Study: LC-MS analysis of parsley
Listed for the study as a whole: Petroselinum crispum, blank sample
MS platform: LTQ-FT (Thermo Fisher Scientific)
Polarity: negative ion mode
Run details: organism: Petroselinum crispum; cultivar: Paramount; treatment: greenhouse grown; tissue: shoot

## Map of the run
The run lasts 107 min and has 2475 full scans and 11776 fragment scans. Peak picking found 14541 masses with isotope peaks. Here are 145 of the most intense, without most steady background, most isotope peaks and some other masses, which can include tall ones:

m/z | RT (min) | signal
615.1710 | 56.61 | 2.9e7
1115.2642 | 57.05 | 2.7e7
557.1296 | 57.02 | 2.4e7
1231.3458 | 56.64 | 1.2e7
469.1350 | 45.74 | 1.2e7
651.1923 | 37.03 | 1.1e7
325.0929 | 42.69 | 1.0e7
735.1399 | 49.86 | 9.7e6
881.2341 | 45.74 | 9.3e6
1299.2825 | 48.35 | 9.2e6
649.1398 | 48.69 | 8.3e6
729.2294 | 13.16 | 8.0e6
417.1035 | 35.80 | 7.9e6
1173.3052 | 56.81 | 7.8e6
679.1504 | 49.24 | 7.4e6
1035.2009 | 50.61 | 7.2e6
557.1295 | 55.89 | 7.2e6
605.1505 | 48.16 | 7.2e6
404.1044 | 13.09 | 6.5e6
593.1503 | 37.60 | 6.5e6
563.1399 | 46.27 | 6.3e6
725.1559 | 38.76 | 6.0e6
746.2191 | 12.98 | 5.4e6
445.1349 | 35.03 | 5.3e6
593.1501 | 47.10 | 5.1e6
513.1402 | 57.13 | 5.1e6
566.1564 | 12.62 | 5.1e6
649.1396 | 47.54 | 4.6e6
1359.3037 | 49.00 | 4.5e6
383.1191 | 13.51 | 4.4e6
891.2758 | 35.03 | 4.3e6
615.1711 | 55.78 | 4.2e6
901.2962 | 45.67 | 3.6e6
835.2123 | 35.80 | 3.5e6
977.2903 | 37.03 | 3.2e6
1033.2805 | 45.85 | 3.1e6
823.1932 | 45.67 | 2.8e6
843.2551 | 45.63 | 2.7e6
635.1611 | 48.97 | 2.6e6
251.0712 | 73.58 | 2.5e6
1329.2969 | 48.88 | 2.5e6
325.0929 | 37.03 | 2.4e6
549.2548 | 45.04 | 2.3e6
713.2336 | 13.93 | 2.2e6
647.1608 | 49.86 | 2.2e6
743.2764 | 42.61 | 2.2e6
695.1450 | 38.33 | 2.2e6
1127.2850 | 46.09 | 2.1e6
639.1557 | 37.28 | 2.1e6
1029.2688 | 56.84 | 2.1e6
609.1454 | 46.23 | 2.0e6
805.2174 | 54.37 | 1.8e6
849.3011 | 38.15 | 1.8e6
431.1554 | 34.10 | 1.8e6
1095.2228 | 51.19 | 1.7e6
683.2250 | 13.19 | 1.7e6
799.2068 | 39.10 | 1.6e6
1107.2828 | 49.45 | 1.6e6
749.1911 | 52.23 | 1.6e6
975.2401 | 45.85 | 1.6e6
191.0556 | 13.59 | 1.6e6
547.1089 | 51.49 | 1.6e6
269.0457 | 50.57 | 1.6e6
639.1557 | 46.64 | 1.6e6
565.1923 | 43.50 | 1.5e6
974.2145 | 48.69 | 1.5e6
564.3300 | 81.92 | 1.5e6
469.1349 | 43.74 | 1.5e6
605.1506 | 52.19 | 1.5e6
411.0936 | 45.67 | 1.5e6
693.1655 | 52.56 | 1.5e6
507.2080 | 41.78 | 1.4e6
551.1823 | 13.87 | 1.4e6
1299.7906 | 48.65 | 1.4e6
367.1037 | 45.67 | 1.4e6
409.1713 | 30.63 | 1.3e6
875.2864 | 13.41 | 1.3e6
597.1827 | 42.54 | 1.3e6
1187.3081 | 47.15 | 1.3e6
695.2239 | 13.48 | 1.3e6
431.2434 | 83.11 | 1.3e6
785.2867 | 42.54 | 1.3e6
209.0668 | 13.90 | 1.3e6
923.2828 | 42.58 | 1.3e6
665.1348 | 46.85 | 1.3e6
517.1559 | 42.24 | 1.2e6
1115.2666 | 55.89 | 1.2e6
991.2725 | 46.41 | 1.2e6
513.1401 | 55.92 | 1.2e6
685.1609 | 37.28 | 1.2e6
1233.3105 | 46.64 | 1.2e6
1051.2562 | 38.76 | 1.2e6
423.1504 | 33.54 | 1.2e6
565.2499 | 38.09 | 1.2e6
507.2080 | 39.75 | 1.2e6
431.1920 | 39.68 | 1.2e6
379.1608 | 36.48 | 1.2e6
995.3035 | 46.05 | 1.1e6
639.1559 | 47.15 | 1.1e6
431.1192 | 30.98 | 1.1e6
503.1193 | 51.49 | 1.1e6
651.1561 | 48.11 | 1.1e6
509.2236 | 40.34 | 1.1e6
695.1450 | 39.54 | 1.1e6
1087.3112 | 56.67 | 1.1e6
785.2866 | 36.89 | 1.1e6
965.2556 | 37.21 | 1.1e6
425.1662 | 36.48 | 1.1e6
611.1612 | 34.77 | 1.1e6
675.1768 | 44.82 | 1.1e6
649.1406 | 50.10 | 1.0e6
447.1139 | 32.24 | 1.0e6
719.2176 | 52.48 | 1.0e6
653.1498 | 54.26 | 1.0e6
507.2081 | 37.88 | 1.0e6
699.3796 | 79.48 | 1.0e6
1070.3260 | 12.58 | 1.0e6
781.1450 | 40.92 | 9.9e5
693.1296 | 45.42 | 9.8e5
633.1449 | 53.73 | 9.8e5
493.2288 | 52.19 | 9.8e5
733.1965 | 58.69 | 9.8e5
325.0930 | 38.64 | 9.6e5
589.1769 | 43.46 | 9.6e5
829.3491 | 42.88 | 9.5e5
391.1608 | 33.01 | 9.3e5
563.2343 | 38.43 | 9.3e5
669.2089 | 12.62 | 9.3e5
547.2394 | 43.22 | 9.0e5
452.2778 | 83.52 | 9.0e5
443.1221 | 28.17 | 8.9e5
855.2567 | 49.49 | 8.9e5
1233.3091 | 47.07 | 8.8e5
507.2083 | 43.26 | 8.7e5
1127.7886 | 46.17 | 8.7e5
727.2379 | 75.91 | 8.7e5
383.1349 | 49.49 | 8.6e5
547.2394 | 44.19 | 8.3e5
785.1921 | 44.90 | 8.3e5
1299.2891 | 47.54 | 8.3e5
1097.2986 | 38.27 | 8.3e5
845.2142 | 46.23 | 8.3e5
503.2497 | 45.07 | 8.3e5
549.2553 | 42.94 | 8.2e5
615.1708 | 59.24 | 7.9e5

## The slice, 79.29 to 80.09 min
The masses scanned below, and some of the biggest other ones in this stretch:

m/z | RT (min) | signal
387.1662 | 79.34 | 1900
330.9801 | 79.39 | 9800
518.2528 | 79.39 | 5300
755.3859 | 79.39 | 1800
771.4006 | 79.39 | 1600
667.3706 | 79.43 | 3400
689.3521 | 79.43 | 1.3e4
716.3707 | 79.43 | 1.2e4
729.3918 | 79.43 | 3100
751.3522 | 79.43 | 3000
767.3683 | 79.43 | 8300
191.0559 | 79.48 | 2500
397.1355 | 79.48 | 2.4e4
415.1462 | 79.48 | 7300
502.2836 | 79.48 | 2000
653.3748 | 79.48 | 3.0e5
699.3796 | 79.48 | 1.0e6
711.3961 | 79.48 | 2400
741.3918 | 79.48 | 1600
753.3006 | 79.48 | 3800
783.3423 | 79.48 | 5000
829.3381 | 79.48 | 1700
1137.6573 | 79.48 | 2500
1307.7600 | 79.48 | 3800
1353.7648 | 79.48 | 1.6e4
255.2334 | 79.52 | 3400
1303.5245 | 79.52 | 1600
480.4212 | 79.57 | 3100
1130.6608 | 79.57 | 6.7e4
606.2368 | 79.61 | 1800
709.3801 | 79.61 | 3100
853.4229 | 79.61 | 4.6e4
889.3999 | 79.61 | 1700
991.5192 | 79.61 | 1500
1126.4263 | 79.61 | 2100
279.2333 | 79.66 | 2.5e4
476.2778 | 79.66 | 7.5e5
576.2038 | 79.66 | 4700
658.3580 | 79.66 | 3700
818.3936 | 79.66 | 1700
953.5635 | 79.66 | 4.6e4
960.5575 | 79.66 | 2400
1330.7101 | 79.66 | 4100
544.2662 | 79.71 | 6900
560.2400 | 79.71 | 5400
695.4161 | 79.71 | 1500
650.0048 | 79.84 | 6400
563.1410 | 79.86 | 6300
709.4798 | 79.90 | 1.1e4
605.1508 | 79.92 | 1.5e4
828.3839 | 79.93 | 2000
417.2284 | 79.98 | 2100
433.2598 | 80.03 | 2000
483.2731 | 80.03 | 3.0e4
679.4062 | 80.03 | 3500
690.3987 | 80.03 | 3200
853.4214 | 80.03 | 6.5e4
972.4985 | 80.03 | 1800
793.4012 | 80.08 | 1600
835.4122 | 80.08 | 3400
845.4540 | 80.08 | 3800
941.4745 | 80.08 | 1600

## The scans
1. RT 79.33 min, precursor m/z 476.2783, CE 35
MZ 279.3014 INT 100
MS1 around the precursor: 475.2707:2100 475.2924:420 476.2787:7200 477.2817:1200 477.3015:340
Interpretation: Ion formula C23H43NO7P-; adduct and structure open. A better scan would help confirm this.

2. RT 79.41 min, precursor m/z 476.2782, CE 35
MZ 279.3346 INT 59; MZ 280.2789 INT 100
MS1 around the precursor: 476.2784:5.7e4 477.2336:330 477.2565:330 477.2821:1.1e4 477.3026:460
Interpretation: Ion formula C23H43NO7P-; adduct and structure open. A better scan would help confirm this.

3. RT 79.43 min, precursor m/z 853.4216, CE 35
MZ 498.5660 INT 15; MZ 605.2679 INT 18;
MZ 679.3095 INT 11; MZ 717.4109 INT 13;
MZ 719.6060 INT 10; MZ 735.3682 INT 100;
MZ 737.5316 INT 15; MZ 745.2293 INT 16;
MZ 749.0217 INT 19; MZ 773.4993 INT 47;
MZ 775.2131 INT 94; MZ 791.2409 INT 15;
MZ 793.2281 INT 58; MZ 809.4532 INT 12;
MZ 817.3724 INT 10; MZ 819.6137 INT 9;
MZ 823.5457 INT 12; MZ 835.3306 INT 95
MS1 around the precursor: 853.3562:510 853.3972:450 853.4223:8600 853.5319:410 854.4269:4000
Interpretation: Best ion formula, uncertain: C43H65O17-. Some main peaks are unassigned, so the spectrum may be mixed.

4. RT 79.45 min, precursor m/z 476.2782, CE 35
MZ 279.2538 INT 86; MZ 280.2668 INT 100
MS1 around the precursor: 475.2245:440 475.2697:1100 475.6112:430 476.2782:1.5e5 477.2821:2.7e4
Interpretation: Ion formula C23H43NO7P-; adduct and structure open. A better scan would help confirm this.

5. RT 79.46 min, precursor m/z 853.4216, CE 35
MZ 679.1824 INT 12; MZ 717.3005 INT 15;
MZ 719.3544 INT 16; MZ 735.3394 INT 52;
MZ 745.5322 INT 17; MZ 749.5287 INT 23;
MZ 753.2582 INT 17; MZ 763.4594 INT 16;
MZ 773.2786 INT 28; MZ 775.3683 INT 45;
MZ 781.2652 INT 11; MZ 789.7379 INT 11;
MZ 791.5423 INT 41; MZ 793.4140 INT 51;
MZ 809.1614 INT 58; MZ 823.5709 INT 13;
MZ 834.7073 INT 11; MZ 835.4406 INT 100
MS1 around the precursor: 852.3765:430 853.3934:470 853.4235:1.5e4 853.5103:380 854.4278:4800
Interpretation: Best ion formula, uncertain: C43H65O17-. A better scan would help confirm this. Some main peaks are unassigned, so the spectrum may be mixed.

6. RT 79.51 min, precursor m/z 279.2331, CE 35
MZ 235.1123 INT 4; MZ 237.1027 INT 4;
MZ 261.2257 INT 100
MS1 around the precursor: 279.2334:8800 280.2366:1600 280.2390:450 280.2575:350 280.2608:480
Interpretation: Best ion formula, uncertain: C18H31O2-.

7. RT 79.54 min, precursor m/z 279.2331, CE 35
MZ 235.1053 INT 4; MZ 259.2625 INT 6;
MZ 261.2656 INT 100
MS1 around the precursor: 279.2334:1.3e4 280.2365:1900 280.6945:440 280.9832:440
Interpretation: Best ion formula, uncertain: C18H31O2-. Some main peaks are unassigned, so the spectrum may be mixed.

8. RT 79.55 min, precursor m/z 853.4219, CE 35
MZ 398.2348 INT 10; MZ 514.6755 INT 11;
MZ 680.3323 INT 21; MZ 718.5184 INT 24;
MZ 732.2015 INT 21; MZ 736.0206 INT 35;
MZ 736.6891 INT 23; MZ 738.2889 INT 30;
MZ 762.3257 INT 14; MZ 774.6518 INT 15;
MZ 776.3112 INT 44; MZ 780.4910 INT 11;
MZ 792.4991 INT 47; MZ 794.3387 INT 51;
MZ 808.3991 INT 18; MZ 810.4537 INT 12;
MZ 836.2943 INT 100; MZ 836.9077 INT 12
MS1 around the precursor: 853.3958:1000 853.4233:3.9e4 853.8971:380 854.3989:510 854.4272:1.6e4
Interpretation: Best ion formula, uncertain: C43H65O17-. A better scan would help confirm this. Some main peaks are unassigned, so the spectrum may be mixed.

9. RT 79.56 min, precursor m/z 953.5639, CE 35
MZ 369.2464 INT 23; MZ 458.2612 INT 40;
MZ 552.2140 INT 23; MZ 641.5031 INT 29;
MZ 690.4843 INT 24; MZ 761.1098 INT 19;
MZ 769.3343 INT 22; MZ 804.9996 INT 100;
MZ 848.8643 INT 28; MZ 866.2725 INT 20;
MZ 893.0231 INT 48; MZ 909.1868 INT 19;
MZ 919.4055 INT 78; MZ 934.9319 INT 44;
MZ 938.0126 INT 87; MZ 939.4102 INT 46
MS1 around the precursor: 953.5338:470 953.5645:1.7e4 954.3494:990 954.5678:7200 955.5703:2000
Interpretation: Best ion formula, uncertain: C46H87N2O14P2-. Another ion of the same compound would help confirm this. Some main peaks are unassigned, so the spectrum may be mixed.

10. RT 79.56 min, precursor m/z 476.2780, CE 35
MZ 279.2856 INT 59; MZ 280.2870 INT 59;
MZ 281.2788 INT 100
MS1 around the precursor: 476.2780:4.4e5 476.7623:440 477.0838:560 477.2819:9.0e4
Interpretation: Best ion formula, uncertain: C23H43NO7P-. A better scan would help confirm this.

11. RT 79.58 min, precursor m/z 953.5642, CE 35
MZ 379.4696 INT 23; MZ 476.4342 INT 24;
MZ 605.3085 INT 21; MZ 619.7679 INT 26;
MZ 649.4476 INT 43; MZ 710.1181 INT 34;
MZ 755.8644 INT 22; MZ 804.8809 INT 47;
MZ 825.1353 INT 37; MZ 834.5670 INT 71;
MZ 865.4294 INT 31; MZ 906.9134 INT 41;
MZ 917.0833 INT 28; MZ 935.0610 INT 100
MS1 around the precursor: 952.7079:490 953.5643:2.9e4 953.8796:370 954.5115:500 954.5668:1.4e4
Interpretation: Best ion formula, uncertain: C46H87N2O14P2-. Another ion of the same compound would help confirm this. Some main peaks are unassigned, so the spectrum may be mixed.

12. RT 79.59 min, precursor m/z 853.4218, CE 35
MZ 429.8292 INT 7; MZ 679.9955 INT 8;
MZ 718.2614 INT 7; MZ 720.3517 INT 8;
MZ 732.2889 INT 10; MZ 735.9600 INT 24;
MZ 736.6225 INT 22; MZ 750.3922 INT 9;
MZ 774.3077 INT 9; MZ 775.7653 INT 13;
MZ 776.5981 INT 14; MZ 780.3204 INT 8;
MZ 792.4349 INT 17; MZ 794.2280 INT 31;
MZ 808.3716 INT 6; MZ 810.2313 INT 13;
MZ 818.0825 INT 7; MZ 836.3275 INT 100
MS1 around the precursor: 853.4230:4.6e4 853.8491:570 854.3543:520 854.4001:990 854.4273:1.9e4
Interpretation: Best ion formula, uncertain: C43H65O17-. A better scan would help confirm this. Some main peaks are unassigned, so the spectrum may be mixed.

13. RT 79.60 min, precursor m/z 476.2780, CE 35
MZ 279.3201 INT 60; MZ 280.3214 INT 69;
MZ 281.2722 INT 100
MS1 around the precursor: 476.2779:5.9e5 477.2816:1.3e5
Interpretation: Best ion formula, uncertain: C23H43NO7P-. A better scan would help confirm this. Some main peaks are unassigned, so the spectrum may be mixed.

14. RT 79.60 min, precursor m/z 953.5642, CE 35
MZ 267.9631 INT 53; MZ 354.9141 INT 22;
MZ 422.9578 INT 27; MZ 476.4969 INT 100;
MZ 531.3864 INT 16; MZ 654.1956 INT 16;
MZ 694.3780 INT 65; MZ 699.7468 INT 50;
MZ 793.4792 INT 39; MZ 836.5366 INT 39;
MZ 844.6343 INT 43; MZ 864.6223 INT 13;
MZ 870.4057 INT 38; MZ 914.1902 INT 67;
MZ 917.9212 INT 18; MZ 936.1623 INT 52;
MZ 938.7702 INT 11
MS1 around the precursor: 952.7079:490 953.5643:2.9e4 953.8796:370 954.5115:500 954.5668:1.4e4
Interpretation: Best ion formula, uncertain: C46H87N2O14P2-. Another ion of the same compound would help confirm this.

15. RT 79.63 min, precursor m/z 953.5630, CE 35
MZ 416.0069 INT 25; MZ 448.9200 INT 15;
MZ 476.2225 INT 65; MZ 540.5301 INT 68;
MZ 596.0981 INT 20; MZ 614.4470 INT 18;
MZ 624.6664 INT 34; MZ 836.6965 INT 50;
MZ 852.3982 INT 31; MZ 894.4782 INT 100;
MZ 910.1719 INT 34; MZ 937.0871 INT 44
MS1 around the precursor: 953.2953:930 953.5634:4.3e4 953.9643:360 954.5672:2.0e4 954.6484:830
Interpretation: Best ion formula, uncertain: C46H87N2O14P2-. Another ion of the same compound would help confirm this.

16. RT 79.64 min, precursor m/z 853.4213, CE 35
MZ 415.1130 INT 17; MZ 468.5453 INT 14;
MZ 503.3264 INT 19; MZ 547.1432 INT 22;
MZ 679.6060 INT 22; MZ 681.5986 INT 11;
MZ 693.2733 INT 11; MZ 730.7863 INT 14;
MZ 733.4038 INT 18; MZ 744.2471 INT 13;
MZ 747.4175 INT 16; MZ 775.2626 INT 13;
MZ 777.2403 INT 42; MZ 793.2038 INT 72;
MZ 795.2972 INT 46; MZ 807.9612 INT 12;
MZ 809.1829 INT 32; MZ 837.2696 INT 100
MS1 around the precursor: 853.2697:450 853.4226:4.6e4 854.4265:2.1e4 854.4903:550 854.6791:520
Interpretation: Best ion formula, uncertain: C43H65O17-. A better scan would help confirm this. Some main peaks are unassigned, so the spectrum may be mixed.

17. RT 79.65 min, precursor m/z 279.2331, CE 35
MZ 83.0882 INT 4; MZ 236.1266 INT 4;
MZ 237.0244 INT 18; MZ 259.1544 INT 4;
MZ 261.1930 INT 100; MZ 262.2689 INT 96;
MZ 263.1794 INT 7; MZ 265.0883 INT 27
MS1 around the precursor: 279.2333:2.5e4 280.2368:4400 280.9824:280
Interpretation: Best ion formula, uncertain: C18H31O2-. A better scan would help confirm this. Some main peaks are unassigned, so the spectrum may be mixed.

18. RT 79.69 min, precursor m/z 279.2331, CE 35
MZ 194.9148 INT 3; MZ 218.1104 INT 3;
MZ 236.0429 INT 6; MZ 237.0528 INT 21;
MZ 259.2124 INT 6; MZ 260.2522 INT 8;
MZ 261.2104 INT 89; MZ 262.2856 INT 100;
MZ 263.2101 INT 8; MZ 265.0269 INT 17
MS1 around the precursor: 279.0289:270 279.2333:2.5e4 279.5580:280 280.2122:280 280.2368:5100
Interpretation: Best ion formula, uncertain: C18H31O2-. A better scan would help confirm this. Some main peaks are unassigned, so the spectrum may be mixed.

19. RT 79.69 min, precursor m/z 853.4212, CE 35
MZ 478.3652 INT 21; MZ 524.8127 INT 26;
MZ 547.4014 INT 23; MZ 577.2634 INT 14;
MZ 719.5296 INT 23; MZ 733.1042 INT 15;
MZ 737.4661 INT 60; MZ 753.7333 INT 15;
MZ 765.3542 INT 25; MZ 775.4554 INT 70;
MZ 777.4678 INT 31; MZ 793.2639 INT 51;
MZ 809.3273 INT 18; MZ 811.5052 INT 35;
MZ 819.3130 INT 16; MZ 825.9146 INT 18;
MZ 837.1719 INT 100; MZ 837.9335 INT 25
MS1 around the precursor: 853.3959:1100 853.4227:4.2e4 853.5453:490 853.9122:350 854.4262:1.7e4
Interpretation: Best ion formula, uncertain: C43H65O17-. A better scan would help confirm this. Some main peaks are unassigned, so the spectrum may be mixed.

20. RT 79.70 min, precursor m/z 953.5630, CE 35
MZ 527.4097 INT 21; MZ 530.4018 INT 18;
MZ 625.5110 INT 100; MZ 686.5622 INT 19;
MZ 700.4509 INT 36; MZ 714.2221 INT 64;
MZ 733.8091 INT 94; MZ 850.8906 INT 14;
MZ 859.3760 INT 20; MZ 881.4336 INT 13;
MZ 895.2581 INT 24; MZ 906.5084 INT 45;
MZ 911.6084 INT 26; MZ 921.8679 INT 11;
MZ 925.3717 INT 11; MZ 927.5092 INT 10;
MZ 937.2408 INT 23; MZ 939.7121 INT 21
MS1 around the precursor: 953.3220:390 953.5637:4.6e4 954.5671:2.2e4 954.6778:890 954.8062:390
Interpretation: Best ion formula, uncertain: C46H87N2O14P2-. Another ion of the same compound would help confirm this. Some main peaks are unassigned, so the spectrum may be mixed.

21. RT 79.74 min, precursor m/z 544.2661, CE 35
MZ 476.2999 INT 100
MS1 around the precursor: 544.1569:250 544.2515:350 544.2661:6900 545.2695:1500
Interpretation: Best ion formula, uncertain: C24H44NNaO9P-. Another ion of the same compound would help confirm this.

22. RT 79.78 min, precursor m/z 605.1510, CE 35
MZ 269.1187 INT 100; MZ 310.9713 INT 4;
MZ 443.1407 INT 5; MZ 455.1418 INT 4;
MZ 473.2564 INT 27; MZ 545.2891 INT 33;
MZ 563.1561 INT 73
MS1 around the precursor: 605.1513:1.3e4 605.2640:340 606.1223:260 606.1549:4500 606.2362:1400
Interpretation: Ion formula C28H29O15-; adduct and structure open. A better scan would help confirm this. Some main peaks are unassigned, so the spectrum may be mixed.

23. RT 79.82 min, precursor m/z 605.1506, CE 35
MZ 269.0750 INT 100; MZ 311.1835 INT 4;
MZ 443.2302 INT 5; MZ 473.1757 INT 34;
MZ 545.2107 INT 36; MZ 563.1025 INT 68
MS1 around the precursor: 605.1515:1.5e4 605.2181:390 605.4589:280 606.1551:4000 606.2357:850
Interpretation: Mass differences fit C3H6 to 563.1025. Ion formula C28H29O15-; adduct and structure open. A better scan would help confirm this. Some main peaks are unassigned, so the spectrum may be mixed.

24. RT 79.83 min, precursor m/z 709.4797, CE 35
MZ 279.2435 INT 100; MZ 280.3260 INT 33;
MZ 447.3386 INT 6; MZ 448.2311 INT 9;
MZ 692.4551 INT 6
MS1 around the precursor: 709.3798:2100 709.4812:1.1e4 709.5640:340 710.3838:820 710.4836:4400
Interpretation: Best ion formula, uncertain: C40H70O8P-. A better scan would help confirm this.

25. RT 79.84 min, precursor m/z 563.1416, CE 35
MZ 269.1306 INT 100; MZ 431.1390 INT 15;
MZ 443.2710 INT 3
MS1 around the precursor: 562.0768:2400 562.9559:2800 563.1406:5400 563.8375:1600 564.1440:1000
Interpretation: Best ion formula, uncertain: C26H27O14-. A better scan would help confirm this. Some main peaks are unassigned, so the spectrum may be mixed. The spectrum may be mixed.

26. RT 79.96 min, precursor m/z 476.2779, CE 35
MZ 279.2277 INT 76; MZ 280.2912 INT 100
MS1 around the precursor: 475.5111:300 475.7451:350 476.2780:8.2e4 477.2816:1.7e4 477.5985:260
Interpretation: Best ion formula, uncertain: C23H43NO7P-.

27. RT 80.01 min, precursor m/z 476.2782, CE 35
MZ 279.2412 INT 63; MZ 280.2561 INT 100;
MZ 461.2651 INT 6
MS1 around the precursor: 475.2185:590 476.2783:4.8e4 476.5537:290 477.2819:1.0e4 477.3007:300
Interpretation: Best ion formula, uncertain: C23H43NO7P-. A better scan would help confirm this.

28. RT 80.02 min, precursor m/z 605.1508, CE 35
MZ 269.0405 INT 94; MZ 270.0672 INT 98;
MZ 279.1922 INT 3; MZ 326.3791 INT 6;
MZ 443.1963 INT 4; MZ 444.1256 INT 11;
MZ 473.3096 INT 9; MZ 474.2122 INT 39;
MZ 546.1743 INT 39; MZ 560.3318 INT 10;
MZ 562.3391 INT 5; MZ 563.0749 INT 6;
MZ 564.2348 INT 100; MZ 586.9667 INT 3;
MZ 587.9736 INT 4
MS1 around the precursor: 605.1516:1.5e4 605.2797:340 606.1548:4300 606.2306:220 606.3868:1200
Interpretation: Best ion formula, uncertain: C28H29O15-.

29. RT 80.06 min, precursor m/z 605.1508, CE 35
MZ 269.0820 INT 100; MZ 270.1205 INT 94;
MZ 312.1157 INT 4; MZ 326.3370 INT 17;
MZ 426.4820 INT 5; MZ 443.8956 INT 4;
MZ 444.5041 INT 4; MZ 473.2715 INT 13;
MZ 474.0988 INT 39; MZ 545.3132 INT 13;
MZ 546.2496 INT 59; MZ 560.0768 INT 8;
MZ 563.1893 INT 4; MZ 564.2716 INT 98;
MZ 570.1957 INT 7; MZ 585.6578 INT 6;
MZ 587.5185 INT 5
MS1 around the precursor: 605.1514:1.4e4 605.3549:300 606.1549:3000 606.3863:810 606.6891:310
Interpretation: Best ion formula, uncertain: C28H29O15-. A better scan would help confirm this. Some main peaks are unassigned, so the spectrum may be mixed.

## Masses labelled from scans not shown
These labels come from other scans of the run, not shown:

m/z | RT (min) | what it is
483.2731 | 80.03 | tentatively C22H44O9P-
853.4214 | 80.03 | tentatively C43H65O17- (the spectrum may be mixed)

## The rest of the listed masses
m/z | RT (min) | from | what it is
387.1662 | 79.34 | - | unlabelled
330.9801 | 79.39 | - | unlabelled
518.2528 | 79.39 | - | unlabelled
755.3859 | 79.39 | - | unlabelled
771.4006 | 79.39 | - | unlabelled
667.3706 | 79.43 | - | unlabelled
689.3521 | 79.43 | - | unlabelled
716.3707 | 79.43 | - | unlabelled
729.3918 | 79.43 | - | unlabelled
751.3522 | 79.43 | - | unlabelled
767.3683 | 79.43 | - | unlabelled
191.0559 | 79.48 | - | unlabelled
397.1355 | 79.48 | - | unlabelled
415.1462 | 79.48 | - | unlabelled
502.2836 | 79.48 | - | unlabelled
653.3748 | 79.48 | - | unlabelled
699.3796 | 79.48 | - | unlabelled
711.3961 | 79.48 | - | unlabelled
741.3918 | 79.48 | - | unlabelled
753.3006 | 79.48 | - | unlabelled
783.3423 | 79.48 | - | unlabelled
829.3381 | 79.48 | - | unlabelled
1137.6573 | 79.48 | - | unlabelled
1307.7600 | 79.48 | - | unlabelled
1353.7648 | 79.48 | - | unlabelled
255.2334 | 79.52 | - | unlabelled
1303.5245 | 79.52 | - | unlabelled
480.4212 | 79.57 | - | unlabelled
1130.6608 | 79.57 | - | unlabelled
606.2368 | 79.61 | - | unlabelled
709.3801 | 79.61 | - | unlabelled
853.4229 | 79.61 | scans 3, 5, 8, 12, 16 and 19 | tentatively C43H65O17- (the spectrum may be mixed)
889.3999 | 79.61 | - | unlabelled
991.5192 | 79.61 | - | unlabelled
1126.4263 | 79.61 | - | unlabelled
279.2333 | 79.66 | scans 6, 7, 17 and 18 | tentatively C18H31O2-
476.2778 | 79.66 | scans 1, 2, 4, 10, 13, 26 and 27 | probably C23H43NO7P-
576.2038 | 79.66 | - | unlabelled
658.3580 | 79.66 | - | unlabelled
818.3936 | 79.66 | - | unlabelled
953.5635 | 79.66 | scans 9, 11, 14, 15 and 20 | tentatively C46H87N2O14P2- (the spectrum may be mixed)
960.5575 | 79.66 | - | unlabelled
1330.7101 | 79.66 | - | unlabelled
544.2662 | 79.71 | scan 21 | tentatively C24H44NNaO9P-
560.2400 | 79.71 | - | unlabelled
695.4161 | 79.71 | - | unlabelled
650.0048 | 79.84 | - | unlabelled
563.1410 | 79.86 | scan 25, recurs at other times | tentatively C26H27O14- (the spectrum may be mixed) (perhaps background, or a peak's tail)
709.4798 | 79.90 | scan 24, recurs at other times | tentatively C40H70O8P- (perhaps background, or a peak's tail)
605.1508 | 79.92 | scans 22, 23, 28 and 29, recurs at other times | probably C28H29O15- (the spectrum may be mixed) (perhaps background, or a peak's tail)
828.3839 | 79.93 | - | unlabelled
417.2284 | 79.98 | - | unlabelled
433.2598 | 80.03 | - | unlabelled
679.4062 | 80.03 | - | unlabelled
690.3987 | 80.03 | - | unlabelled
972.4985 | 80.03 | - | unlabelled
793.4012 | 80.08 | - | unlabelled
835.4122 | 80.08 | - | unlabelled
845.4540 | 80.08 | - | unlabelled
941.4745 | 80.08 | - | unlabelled